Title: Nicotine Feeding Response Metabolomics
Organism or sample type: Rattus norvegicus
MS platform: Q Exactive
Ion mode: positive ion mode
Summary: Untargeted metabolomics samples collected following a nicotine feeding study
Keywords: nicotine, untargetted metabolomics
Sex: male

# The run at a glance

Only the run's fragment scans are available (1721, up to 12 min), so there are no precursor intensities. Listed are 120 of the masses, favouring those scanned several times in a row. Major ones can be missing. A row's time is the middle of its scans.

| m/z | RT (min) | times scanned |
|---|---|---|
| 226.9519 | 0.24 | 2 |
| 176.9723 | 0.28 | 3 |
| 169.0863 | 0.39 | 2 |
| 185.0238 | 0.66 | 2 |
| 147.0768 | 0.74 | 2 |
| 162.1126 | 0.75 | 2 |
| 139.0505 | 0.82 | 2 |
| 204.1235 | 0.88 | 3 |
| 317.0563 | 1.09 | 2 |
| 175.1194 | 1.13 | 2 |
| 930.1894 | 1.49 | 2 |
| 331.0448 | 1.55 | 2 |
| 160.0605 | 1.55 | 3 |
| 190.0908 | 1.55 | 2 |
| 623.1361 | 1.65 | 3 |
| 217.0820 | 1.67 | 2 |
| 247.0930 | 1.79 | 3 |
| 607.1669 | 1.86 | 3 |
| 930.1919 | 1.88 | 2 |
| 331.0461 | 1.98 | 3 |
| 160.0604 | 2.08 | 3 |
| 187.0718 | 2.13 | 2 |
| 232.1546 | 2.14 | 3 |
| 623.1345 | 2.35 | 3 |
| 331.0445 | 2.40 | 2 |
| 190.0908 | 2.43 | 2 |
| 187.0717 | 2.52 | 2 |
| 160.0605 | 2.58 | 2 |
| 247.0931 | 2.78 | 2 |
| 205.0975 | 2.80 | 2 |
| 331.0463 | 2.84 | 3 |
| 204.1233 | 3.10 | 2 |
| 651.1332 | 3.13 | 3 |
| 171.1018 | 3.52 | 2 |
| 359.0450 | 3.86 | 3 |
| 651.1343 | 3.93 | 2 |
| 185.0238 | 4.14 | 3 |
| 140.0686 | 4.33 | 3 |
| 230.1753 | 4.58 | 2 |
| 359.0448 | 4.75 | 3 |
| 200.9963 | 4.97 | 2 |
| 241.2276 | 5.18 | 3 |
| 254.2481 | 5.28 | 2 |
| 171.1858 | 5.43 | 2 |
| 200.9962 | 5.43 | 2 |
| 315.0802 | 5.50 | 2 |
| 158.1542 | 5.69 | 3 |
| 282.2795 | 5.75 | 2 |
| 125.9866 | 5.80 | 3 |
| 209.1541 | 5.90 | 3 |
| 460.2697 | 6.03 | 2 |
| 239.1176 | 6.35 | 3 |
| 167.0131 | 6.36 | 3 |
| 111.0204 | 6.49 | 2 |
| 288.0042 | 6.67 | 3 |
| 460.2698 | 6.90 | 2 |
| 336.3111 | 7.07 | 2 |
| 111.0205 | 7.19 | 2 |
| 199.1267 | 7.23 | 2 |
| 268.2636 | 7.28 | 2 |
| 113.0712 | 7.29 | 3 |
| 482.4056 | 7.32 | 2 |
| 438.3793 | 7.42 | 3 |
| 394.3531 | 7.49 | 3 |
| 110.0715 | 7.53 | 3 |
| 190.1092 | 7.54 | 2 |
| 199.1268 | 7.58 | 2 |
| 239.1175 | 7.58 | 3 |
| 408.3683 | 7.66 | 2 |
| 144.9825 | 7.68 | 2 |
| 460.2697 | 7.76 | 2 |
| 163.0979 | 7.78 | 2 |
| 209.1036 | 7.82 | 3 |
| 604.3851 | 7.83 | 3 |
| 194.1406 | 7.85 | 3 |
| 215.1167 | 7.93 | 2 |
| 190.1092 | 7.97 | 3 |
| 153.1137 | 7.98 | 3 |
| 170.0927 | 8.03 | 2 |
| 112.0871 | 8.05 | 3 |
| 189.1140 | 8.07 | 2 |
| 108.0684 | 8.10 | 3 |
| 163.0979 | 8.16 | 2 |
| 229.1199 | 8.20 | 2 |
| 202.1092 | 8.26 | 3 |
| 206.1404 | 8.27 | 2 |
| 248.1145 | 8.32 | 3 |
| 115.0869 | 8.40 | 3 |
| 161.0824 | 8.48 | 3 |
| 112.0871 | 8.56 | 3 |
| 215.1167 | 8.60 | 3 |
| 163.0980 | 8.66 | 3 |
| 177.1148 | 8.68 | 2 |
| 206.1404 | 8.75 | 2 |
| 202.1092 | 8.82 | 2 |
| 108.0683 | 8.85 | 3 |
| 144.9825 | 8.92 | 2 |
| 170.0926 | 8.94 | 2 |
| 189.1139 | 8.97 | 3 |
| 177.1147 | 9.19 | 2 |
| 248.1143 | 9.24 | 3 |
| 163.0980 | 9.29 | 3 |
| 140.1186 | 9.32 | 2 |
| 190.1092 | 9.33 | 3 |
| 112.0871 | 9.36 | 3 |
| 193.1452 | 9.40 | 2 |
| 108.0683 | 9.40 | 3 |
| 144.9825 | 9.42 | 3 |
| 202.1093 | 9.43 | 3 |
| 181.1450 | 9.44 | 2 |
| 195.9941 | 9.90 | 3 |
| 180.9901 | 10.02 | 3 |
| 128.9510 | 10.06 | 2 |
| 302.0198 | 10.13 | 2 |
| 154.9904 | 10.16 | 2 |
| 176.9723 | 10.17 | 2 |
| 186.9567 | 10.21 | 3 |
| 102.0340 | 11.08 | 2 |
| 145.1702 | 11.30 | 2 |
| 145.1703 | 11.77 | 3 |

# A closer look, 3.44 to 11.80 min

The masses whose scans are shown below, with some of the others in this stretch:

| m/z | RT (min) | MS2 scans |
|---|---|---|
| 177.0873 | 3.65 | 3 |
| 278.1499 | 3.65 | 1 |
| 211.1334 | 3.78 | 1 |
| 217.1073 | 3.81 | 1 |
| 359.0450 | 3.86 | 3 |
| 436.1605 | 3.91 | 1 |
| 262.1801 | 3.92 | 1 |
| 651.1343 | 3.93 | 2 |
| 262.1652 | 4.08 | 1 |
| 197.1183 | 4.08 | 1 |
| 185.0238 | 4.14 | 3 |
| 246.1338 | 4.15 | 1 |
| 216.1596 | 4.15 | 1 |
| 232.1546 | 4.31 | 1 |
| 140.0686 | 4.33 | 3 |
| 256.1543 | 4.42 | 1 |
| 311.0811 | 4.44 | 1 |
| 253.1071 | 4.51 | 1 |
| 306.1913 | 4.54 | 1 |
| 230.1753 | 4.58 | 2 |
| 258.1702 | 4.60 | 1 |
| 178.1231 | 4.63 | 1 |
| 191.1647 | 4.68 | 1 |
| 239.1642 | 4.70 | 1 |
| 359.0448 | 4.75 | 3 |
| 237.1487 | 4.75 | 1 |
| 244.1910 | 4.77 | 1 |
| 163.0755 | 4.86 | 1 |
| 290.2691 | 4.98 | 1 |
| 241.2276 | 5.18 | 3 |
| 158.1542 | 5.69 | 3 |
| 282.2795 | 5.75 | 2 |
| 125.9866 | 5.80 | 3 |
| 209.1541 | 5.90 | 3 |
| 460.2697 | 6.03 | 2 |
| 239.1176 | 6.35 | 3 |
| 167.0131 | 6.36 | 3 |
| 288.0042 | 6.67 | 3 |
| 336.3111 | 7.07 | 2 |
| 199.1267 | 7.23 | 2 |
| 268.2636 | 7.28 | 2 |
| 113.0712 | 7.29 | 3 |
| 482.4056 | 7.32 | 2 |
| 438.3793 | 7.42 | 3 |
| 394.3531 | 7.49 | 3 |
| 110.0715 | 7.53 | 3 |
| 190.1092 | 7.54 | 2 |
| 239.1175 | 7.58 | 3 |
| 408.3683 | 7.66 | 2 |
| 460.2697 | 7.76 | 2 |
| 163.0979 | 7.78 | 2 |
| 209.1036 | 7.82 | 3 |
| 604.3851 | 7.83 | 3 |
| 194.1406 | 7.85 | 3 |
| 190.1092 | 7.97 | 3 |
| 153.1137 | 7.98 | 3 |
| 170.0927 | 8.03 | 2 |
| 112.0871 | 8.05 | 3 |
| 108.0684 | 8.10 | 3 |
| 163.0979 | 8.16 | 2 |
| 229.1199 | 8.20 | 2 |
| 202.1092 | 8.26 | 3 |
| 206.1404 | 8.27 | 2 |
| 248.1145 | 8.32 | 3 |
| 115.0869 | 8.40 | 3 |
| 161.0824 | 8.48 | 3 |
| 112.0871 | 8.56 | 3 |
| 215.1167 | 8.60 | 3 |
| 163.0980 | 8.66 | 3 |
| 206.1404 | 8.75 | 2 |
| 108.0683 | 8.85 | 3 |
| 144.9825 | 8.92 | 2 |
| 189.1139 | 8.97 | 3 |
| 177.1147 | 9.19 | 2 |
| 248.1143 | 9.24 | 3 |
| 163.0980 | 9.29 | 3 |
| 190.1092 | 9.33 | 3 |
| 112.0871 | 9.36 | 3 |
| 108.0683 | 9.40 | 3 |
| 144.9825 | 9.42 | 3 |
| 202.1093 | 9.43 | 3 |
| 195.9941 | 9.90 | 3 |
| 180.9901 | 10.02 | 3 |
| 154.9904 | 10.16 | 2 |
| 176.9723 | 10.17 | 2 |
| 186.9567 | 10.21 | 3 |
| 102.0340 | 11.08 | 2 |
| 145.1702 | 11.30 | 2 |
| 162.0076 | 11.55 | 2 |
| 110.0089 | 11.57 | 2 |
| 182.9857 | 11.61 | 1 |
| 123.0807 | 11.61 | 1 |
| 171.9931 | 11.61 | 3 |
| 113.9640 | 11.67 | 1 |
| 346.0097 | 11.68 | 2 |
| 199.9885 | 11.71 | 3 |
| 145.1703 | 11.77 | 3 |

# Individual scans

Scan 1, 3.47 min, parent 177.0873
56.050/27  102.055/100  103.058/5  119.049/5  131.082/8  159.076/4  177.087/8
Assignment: [M+H]+ of C6H12N2O4, probably Ethylenediaminediacetic acid, O=C(O)CNCCNCC(=O)O. Confidence 0.72. Likely class: Carboxylic acids and derivatives.
Fragment ions: 56.050 C3H6N+ (C3H7NO4 lost); 102.055 C4H8NO2+ (piece *CCNCC(=O)O); 131.082 C5H11N2O2+ (CH2O2 lost); 159.076 C6H11N2O3+ (H2O lost); 177.087 C6H13N2O4+ (precursor)
Structure candidates for C6H12N2O4 [M+H]+, most likely first: Ethylenediaminediacetic acid, O=C(O)CNCCNCC(=O)O: 0.72; 2-[2-aminoethyl(carboxymethyl)amino]acetic acid, NCCN(CC(=O)O)CC(=O)O: 0.11; other: 0.17

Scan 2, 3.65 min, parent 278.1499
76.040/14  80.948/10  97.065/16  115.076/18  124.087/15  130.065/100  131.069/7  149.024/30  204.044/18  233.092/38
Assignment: Ion C14H20N3O3+, likely [M+NH4]+ of C14H16N2O3; structure open. Confidence 0.80.
Fragment ions: 76.040 C2H6NO2+; 97.065 C6H9O+ (C8H11N3O2 lost); 115.076 C6H11O2+ (C8H9N3O lost); 124.087 C6H10N3+ (C8H10O3 lost); 130.065 C9H8N+ (C5H12N2O3 lost); 149.024 C8H5O3+ (C6H15N3 lost); 233.092 C12H13N2O3+ (C2H7N lost)
Structure candidates for C14H16N2O3 [M+NH4]+, most likely first: ethyl 2-[[2-(1H-indol-3-yl)acetyl]amino]acetate, CCOC(=O)CNC(=O)Cc1c[nH]c2ccccc12: 0.18; other: 0.82

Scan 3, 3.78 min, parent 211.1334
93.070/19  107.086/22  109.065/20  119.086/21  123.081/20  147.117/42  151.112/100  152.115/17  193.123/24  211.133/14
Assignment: Ion formula C12H19O3+; adduct and structure open. Confidence 1.00.
Fragment ions: 93.070 C7H9+ (C5H10O3 lost); 107.086 C8H11+ (C4H8O3 lost); 109.065 C7H9O+ (C5H10O2 lost); 119.086 C9H11+ (C3H8O3 lost); 123.081 C8H11O+ (C4H8O2 lost); 147.117 C11H15+ (CH2O2 + H2O lost); 151.112 C10H15O+ (C2H4O2 lost); 193.123 C12H17O2+ (H2O lost); 211.133 C12H19O3+ (precursor)

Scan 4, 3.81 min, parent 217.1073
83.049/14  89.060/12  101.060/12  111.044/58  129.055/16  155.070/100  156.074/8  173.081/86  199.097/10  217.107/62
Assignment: Ion formula C10H17O5+; adduct and structure open. Confidence 0.99.
Fragment ions: 83.049 C5H7O+ (C5H10O4 lost); 89.060 C4H9O2+ (C6H8O3 lost); 101.060 C5H9O2+ (C5H8O3 lost); 111.044 C6H7O2+ (C4H10O3 lost); 129.055 C6H9O3+ (C4H8O2 lost); 155.070 C8H11O3+ (C2H6O2 lost); 173.081 C8H13O4+ (C2H4O lost); 199.097 C10H15O4+ (H2O lost); 217.107 C10H17O5+ (precursor)

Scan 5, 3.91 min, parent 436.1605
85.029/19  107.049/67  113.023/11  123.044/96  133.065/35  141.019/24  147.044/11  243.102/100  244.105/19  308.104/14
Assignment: Ion C21H26NO9+, likely [M+NH4]+ of C21H22O9; structure open. Confidence 0.99. Likely class: Isoflavonoids.
Fragment ions: 85.029 C4H5O2+; 107.049 C7H7O+; 113.023 C5H5O3+; 123.044 C7H7O2+; 133.065 C9H9O+; 141.019 C6H5O4+; 147.044 C9H7O2+; 243.102 C15H15O3+ (C6H11NO6 lost); 308.104 C19H16O4+•
Structure candidates for C21H22O9 [M+NH4]+, most likely first: Equol 7-O-glucuronide, O=C(O)C1OC(Oc2ccc3c(c2)OCC(c2ccc(O)cc2)C3)C(O)C(O)C1O: 0.27; Equol 4'-O-glucuronide, O=C(O)C1OC(Oc2ccc(C3COc4cc(O)ccc4C3)cc2)C(O)C(O)C1O: 0.09; other: 0.64

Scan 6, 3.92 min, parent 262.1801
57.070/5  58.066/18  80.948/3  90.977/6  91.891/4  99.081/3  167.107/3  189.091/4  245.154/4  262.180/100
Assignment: Ion formula C16H24NO2+; adduct and structure open. Confidence 0.99.
Fragment ions: 57.070 C4H9+; 58.066 C3H8N+; 99.081 C6H11O+ (C10H13NO lost); 167.107 C10H15O2+ (C6H9N lost); 189.091 C12H13O2+ (C4H11N lost); 245.154 C16H21O2+ (NH3 lost); 262.180 C16H24NO2+ (precursor)

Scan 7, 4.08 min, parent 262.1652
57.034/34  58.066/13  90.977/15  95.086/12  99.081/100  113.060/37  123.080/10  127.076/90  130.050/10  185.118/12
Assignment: Ion C12H24NO5+, likely [M+NH4]+ of C12H20O5; structure open. Confidence 0.93.
Fragment ions: 57.034 C3H5O+; 95.086 C7H11+ (C5H13NO5 lost); 99.081 C6H11O+ (C6H13NO4 lost); 113.060 C6H9O2+ (C6H15NO3 lost); 123.080 C8H11O+; 127.076 C7H11O2+ (C5H13NO3 lost); 185.118 C10H17O3+ (C2H7NO2 lost)

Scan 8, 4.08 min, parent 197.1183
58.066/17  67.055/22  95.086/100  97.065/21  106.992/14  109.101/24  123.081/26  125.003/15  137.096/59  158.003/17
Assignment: Ion formula C11H17O3+; adduct and structure open. Confidence 0.98.
Fragment ions: 67.055 C5H7+ (C6H10O3 lost); 95.086 C7H11+ (C4H6O3 lost); 97.065 C6H9O+ (C5H8O2 lost); 109.101 C8H13+ (C3H4O3 lost); 123.081 C8H11O+ (C3H6O2 lost); 137.096 C9H13O+ (C2H4O2 lost)

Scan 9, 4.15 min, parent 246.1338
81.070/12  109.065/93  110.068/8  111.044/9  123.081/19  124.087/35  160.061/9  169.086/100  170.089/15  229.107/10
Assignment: Ion C11H20NO5+, likely [M+NH4]+ of C11H16O5; structure open. Confidence 0.98.
Fragment ions: 81.070 C6H9+ (C5H11NO5 lost); 109.065 C7H9O+ (C4H11NO4 lost); 111.044 C6H7O2+ (C5H13NO3 lost); 123.081 C8H11O+ (C3H9NO4 lost); 160.061 C6H10NO4+ (C5H10O lost); 169.086 C9H13O3+ (C2H7NO2 lost); 229.107 C11H17O5+ (NH3 lost)

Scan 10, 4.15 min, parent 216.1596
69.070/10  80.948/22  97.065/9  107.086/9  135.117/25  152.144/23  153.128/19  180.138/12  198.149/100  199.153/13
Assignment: Ion C11H22NO3+, likely [M+H]+ of C11H21NO3; structure open. Confidence 0.96.
Fragment ions: 69.070 C5H9+ (C6H13NO3 lost); 97.065 C6H9O+ (C5H13NO2 lost); 107.086 C8H11+; 135.117 C10H15+; 152.144 C10H18N+ (CH2O2 + H2O lost); 153.128 C10H17O+ (CH5NO2 lost); 180.138 C11H18NO+ (2 H2O lost); 198.149 C11H20NO2+ (H2O lost)
Structure candidates for C11H21NO3 [M+H]+, most likely first: 11-amino-11-oxoundecanoic acid, NC(=O)CCCCCCCCCC(=O)O (in silico): 0.19; 11-amino-2-oxoundecanoic acid, NCCCCCCCCCC(=O)C(=O)O: 0.03; other: 0.78

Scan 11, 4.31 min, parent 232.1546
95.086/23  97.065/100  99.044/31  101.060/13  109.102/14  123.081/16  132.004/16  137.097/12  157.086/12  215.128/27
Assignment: Ion C11H22NO4+, likely [M+NH4]+ of C11H18O4; structure open. Confidence 0.93.
Fragment ions: 95.086 C7H11+ (C4H11NO4 lost); 97.065 C6H9O+ (C5H13NO3 lost); 99.044 C5H7O2+ (C6H15NO2 lost); 101.060 C5H9O2+ (C6H13NO2 lost); 109.102 C8H13+ (C3H9NO4 lost); 123.081 C8H11O+; 137.097 C9H13O+; 157.086 C8H13O3+ (C3H9NO lost); 215.128 C11H19O4+ (NH3 lost)

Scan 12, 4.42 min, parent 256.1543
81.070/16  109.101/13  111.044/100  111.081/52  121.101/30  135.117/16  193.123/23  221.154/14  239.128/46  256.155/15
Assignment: Ion C13H22NO4+, likely [M+NH4]+ of C13H18O4; structure open. Confidence 0.84.
Fragment ions: 81.070 C6H9+ (C7H13NO4 lost); 109.101 C8H13+ (C5H9NO4 lost); 111.044 C6H7O2+ (C7H15NO2 lost); 111.081 C7H11O+ (C6H11NO3 lost); 121.101 C9H13+ (C4H9NO4 lost); 135.117 C10H15+ (C3H7NO4 lost); 193.123 C12H17O2+ (CH5NO2 lost); 239.128 C13H19O4+ (NH3 lost); 256.155 C13H22NO4+ (precursor)

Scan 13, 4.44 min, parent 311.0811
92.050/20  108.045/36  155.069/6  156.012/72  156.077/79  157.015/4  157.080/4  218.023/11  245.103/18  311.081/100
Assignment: Level 2: Sulfadimethoxine | C12H14N4O4S | [M+H]+ | COc1cc(NS(=O)(=O)c2ccc(N)cc2)nc(OC)n1 The isomer Sulfadoxine (COc1ncnc(NS(=O)(=O)c2ccc(N)cc2)c1OC) fits about as well. (Benzenoids / Benzene and substituted derivatives).
Fragment ions: 92.050 C6H6N+; 108.045 C6H6NO+; 156.012 C6H6NO2S+ (C6H9N3O2 lost); 156.077 C6H10N3O2+ (C6H5NO2S lost); 218.023 C6H8N3O4S+ (C6H7N lost); 245.103 C12H13N4O2+ (H2O2S lost); 311.081 C12H15N4O4S+ (precursor)

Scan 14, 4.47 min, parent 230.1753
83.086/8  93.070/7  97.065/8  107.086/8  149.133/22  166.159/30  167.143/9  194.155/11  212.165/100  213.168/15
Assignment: Ion C12H24NO3+, likely [M+H]+ of C12H23NO3; structure open. Confidence 0.97. Likely class: Fatty Acyls.
Fragment ions: 83.086 C6H11+ (C6H13NO3 lost); 93.070 C7H9+; 97.065 C6H9O+ (C6H15NO2 lost); 107.086 C8H11+; 149.133 C11H17+; 166.159 C11H20N+ (CH2O2 + H2O lost); 167.143 C11H19O+ (CH5NO2 lost); 194.155 C12H20NO+ (2 H2O lost); 212.165 C12H22NO2+ (H2O lost)
Structure candidates for C12H23NO3 [M+H]+, most likely first: 12-amino-12-oxododecanoic acid, NC(=O)CCCCCCCCCCC(=O)O (in silico): 0.21; other: 0.79

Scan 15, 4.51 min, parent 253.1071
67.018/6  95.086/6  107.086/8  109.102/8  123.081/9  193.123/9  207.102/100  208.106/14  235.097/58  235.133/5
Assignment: Ion C13H17O5+, likely [M+H]+ of C13H16O5; structure open. Confidence 0.95.
Fragment ions: 67.018 C4H3O+ (C9H14O4 lost); 95.086 C7H11+ (C6H6O5 lost); 107.086 C8H11+ (C5H6O5 lost); 109.102 C8H13+ (C5H4O5 lost); 123.081 C8H11O+ (C5H6O4 lost); 207.102 C12H15O3+ (CH2O2 lost); 235.097 C13H15O4+ (H2O lost)

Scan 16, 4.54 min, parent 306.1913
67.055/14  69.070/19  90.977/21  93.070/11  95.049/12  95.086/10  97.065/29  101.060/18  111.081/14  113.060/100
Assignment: Ion C14H28NO6+, likely [M+NH4]+ of C14H24O6; structure open. Confidence 0.93.
Fragment ions: 67.055 C5H7+; 69.070 C5H9+; 93.070 C7H9+; 95.049 C6H7O+; 95.086 C7H11+; 97.065 C6H9O+; 101.060 C5H9O2+; 111.081 C7H11O+ (C7H17NO5 lost); 113.060 C6H9O2+ (C8H19NO4 lost)

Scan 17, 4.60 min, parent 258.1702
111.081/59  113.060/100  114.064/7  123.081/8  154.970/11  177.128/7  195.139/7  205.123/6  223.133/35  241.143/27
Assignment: Ion formula C13H24NO4+; adduct and structure open. Confidence 1.00. Likely class: Lactones.
Fragment ions: 111.081 C7H11O+ (C6H13NO3 lost); 113.060 C6H9O2+ (C7H15NO2 lost); 123.081 C8H11O+ (C5H13NO3 lost); 177.128 C12H17O+; 195.139 C12H19O2+ (CH5NO2 lost); 205.123 C13H17O2+ (2 H2O + NH3 lost); 223.133 C13H19O3+ (H2O + NH3 lost); 241.143 C13H21O4+ (NH3 lost)

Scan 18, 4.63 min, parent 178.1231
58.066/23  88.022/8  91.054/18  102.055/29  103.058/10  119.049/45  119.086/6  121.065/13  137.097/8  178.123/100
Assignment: Ion formula C11H16NO+; adduct and structure open. Confidence 0.99.
Fragment ions: 58.066 C3H8N+ (C8H8O lost); 91.054 C7H7+ (C4H9NO lost); 119.049 C8H7O+ (C3H9N lost); 119.086 C9H11+ (C2H5NO lost); 121.065 C8H9O+ (C3H7N lost); 137.097 C9H13O+ (C2H3N lost); 178.123 C11H16NO+ (precursor)
Structure candidates for C11H16NO [M]+, most likely first: (2-formylphenyl)methyl-trimethylazanium, C[N+](C)(C)Cc1ccccc1C=O: 0.08; [(E)-2-(4-hydroxyphenyl)ethenyl]-trimethylazanium, C[N+](C)(C)C=Cc1ccc(O)cc1: 0.05; other: 0.87

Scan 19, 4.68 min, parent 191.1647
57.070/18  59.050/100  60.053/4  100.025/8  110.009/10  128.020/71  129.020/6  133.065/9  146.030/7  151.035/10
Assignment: Ion C10H23O3+, likely [M+H]+ of C10H22O3; structure open. Confidence 0.92. Likely class: Organooxygen compounds.
Fragment ions: 57.070 C4H9+ (C6H14O3 lost); 59.050 C3H7O+ (C7H16O2 lost)
Structure candidates for C10H22O3 [M+H]+, most likely first: 1-(1-butoxypropan-2-yloxy)propan-2-ol, CCCCOCC(C)OCC(C)O: 0.27; 2-(2-butoxypropoxy)propan-1-ol, CCCCOC(C)COC(C)CO: 0.05; 3-(3-butoxypropoxy)propan-1-ol, CCCCOCCCOCCCO (in silico): 0.03; 1-(2-butoxypropoxy)propan-2-ol, CCCCOC(C)COCC(C)O: 0.03; other: 0.62

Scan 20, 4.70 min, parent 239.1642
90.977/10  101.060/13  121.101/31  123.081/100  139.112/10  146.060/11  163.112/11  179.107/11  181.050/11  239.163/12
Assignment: Ion C14H23O3+, likely [M+H]+ of C14H22O3; structure open. Confidence 0.90.
Fragment ions: 101.060 C5H9O2+ (C9H14O lost); 121.101 C9H13+ (C5H10O3 lost); 123.081 C8H11O+ (C6H12O2 lost); 139.112 C9H15O+ (C5H8O2 lost); 163.112 C11H15O+ (C3H8O2 lost); 179.107 C11H15O2+ (C3H8O lost); 239.163 C14H23O3+ (precursor)

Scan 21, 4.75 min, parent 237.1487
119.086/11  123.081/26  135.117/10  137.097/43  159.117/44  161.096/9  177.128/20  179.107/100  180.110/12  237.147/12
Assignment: Ion formula C14H21O3+; adduct and structure open. Confidence 1.00.
Fragment ions: 119.086 C9H11+ (C5H10O3 lost); 123.081 C8H11O+ (C6H10O2 lost); 135.117 C10H15+ (C4H6O3 lost); 137.097 C9H13O+ (C5H8O2 lost); 159.117 C12H15+ (C2H6O3 lost); 161.096 C11H13O+ (C3H8O2 lost); 177.128 C12H17O+ (C2H4O2 lost); 179.107 C11H15O2+ (C3H6O lost); 237.147 C14H21O3+ (precursor)

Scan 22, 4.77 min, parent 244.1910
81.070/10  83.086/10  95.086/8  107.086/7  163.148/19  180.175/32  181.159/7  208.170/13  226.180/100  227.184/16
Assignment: Ion C13H26NO3+, likely [M+H]+ of C13H25NO3; structure open. Confidence 0.98. Likely class: Fatty Acyls.
Fragment ions: 81.070 C6H9+ (C7H17NO3 lost); 83.086 C6H11+ (C7H15NO3 lost); 95.086 C7H11+ (C6H15NO3 lost); 107.086 C8H11+; 163.148 C12H19+; 180.175 C12H22N+ (CH2O2 + H2O lost); 181.159 C12H21O+ (CH5NO2 lost); 208.170 C13H22NO+ (2 H2O lost); 226.180 C13H24NO2+ (H2O lost)
Structure candidates for C13H25NO3 [M+H]+, most likely first: 13-amino-13-oxotridecanoic acid, NC(=O)CCCCCCCCCCCC(=O)O (in silico): 0.21; other: 0.79

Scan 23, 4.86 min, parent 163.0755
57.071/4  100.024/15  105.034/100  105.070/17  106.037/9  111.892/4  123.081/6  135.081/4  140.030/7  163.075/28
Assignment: Ion formula C10H11O2+; adduct and structure open. Confidence 1.00.
Fragment ions: 105.034 C7H5O+ (C3H6O lost); 105.070 C8H9+ (C2H2O2 lost); 163.075 C10H11O2+ (precursor)
Structure candidates for C10H10O2 [M+H]+, most likely first: Benzoylacetone, CC(=O)CC(=O)c1ccccc1: 0.41; Allyl benzoate, C=CCOC(=O)c1ccccc1: 0.10; other: 0.49

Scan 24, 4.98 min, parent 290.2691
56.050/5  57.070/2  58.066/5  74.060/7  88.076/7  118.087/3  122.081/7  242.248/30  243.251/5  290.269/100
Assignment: Ion C16H36NO3+, likely [M+H]+ of C16H35NO3; structure open. Confidence 0.90. Likely class: Organonitrogen compounds.
Fragment ions: 56.050 C3H6N+; 57.070 C4H9+; 58.066 C3H8N+; 74.060 C3H8NO+; 88.076 C4H10NO+; 118.087 C5H12NO2+ (C11H24O lost); 122.081 C4H12NO3+ (C12H24 lost); 242.248 C15H32NO+ (CH4O2 lost); 290.269 C16H36NO3+ (precursor)
Structure candidates for C16H35NO3 [M+H]+, most likely first: N,N-bis(2-hydroxyethyl)dodecan-1-amine oxide, CCCCCCCCCCCC[N+]([O-])(CCO)CCO: 0.49; other: 0.51

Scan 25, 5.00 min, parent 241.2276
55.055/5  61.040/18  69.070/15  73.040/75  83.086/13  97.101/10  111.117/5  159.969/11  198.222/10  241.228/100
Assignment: Ion C14H29N2O+, likely [M+H]+ of C14H28N2O; structure open. Confidence 0.87.
Fragment ions: 55.055 C4H7+ (C10H22N2O lost); 69.070 C5H9+ (C9H20N2O lost); 73.040 C2H5N2O+ (C12H24 lost); 83.086 C6H11+ (C8H18N2O lost); 97.101 C7H13+ (C7H16N2O lost); 111.117 C8H15+ (C6H14N2O lost); 198.222 C13H28N+ (HNCO lost); 241.228 C14H29N2O+ (precursor)
Structure candidates for C14H28N2O [M+H]+, most likely first: 5,5-dipentyl-1,3-diazinan-2-one, CCCCCC1(CCCCC)CNC(=O)NC1: 0.08; 4-undecylimidazolidin-2-one, CCCCCCCCCCCC1CNC(=O)N1: 0.08; other: 0.84

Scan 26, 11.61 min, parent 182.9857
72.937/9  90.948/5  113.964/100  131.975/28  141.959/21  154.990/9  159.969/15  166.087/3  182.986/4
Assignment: Reads as inorganic or metal-containing ion. Confidence 0.80.

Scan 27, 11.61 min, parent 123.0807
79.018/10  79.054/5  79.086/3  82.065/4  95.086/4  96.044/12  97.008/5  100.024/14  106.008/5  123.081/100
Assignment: Ion formula C8H11O+; adduct and structure open. This scan alone may not settle the call.

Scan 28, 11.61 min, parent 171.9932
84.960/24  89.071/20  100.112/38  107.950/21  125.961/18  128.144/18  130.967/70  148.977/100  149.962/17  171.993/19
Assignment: Reads as inorganic or metal-containing ion. Confidence 0.80.

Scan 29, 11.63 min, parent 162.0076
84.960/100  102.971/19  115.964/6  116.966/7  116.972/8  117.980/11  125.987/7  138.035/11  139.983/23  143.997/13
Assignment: Reads as inorganic or metal-containing ion. Confidence 0.80.

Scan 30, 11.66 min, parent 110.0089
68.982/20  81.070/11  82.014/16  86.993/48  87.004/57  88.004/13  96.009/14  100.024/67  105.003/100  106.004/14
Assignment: Reads as magnesium adduct ion (MgC3H4NO2+). Confidence 0.96.

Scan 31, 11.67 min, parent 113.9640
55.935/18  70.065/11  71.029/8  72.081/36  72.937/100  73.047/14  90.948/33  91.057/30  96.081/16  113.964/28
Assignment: Reads as iron adduct ion (FeC2H4NO+). Confidence 0.97.

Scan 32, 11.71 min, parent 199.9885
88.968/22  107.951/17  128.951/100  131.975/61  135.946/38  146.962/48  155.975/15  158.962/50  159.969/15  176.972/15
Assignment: Reads as inorganic or metal-containing ion. Confidence 0.80.

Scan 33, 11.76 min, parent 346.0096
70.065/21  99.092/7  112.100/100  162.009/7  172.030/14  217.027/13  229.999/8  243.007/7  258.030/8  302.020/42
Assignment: Losses from the precursor: CO2 to 302.020. Low-mass fragments fit 99.092 C5H11N2+, 70.065 C4H8N+.

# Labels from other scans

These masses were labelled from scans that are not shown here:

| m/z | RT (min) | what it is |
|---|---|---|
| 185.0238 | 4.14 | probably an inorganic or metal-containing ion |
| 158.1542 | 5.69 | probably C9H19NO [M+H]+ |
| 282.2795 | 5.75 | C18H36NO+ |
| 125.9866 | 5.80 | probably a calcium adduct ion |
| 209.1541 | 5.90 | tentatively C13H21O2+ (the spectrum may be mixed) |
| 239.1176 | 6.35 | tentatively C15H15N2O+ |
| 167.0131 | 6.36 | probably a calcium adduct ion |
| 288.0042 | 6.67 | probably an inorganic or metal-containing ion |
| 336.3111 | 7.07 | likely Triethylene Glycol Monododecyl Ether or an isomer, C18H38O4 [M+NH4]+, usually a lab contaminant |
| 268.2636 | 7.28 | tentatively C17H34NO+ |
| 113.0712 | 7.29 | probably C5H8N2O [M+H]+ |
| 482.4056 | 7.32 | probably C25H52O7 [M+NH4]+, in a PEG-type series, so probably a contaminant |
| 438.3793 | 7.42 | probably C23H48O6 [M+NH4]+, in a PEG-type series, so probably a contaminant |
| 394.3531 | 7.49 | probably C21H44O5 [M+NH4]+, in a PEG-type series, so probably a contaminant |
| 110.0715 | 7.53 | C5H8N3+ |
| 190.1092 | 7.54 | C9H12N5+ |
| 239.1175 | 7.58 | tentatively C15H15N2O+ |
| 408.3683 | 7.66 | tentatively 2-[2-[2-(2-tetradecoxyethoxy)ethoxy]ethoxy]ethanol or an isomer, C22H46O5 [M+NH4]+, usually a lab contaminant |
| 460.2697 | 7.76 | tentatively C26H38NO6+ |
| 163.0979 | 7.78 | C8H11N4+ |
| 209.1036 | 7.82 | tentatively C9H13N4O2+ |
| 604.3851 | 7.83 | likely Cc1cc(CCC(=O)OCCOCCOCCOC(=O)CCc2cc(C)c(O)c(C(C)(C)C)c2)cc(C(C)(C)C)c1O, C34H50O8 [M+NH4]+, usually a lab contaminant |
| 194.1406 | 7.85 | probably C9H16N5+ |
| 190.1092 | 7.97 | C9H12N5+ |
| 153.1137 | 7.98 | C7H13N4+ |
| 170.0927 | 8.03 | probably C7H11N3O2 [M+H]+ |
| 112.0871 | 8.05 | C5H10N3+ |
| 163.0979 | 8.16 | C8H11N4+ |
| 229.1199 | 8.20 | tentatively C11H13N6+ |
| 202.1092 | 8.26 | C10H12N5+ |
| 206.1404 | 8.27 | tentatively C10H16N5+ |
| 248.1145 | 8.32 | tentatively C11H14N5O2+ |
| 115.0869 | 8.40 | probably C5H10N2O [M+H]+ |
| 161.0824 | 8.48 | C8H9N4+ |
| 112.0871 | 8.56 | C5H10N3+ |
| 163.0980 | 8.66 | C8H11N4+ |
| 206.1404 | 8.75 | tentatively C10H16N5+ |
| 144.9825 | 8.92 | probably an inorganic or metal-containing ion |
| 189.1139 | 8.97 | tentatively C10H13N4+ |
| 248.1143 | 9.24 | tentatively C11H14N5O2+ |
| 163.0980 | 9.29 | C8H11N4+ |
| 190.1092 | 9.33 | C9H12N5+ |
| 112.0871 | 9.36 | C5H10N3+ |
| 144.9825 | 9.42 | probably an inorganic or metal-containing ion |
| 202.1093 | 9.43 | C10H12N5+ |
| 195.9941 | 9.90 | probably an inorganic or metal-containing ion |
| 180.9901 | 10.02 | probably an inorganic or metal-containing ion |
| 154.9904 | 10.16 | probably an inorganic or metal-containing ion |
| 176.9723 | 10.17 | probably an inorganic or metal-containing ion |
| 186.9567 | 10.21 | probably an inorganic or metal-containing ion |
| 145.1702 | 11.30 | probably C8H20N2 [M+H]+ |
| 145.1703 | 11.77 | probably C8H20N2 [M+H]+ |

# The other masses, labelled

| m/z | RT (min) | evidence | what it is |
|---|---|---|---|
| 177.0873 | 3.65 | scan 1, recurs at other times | likely Ethylenediaminediacetic acid, C6H12N2O4 [M+H]+ (perhaps background, or a peak's tail) |
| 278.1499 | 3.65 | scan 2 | probably C14H16N2O3 [M+NH4]+ |
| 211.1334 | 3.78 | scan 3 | C12H19O3+ |
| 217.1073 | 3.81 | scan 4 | C10H17O5+ |
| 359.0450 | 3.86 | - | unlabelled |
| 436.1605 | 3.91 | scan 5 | probably C21H22O9 [M+NH4]+ |
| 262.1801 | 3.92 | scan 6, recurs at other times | C16H24NO2+ (perhaps background, or a peak's tail) |
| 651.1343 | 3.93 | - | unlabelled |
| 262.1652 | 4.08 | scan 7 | probably C12H20O5 [M+NH4]+ |
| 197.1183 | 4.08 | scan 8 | C11H17O3+ |
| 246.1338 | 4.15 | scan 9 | probably C11H16O5 [M+NH4]+ |
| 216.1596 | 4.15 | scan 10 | probably C11H21NO3 [M+H]+ |
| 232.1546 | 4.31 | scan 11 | probably C11H18O4 [M+NH4]+ |
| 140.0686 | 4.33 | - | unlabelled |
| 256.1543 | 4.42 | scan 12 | probably C13H18O4 [M+NH4]+ |
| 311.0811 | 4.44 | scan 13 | putatively Sulfadimethoxine or an isomer, C12H14N4O4S [M+H]+, often an added standard |
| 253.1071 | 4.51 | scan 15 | probably C13H16O5 [M+H]+ |
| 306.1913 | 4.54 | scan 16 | probably C14H24O6 [M+NH4]+ |
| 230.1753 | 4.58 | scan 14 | probably C12H23NO3 [M+H]+ |
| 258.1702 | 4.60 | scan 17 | C13H24NO4+ |
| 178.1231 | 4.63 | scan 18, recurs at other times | C11H16NO+ (perhaps background, or a peak's tail) |
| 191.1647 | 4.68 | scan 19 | probably C10H22O3 [M+H]+ |
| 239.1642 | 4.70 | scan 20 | probably C14H22O3 [M+H]+ |
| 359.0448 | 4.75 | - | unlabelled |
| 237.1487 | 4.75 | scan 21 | C14H21O3+ |
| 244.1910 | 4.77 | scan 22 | probably C13H25NO3 [M+H]+ |
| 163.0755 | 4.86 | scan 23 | C10H11O2+ |
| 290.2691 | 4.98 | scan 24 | probably C16H35NO3 [M+H]+ |
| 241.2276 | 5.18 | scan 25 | probably C14H28N2O [M+H]+ |
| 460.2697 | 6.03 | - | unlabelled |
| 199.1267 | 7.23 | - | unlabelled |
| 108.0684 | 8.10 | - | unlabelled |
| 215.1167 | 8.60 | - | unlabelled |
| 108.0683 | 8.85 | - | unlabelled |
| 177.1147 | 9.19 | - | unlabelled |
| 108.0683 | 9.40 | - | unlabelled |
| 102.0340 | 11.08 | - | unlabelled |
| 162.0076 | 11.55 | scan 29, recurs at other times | probably an inorganic or metal-containing ion (perhaps background, or a peak's tail) |
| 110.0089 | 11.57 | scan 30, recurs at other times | probably a magnesium adduct ion (perhaps background, or a peak's tail) |
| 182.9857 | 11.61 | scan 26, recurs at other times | probably an inorganic or metal-containing ion (perhaps background, or a peak's tail) |
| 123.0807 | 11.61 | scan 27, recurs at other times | probably C8H11O+ (perhaps background, or a peak's tail) |
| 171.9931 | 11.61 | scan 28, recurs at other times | probably an inorganic or metal-containing ion (perhaps background, or a peak's tail) |
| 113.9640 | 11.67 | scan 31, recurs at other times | probably an iron adduct ion (perhaps background, or a peak's tail) |
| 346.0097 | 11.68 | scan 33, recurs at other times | unlabelled (perhaps background, or a peak's tail) |
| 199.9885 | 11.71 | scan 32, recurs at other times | probably an inorganic or metal-containing ion (perhaps background, or a peak's tail) |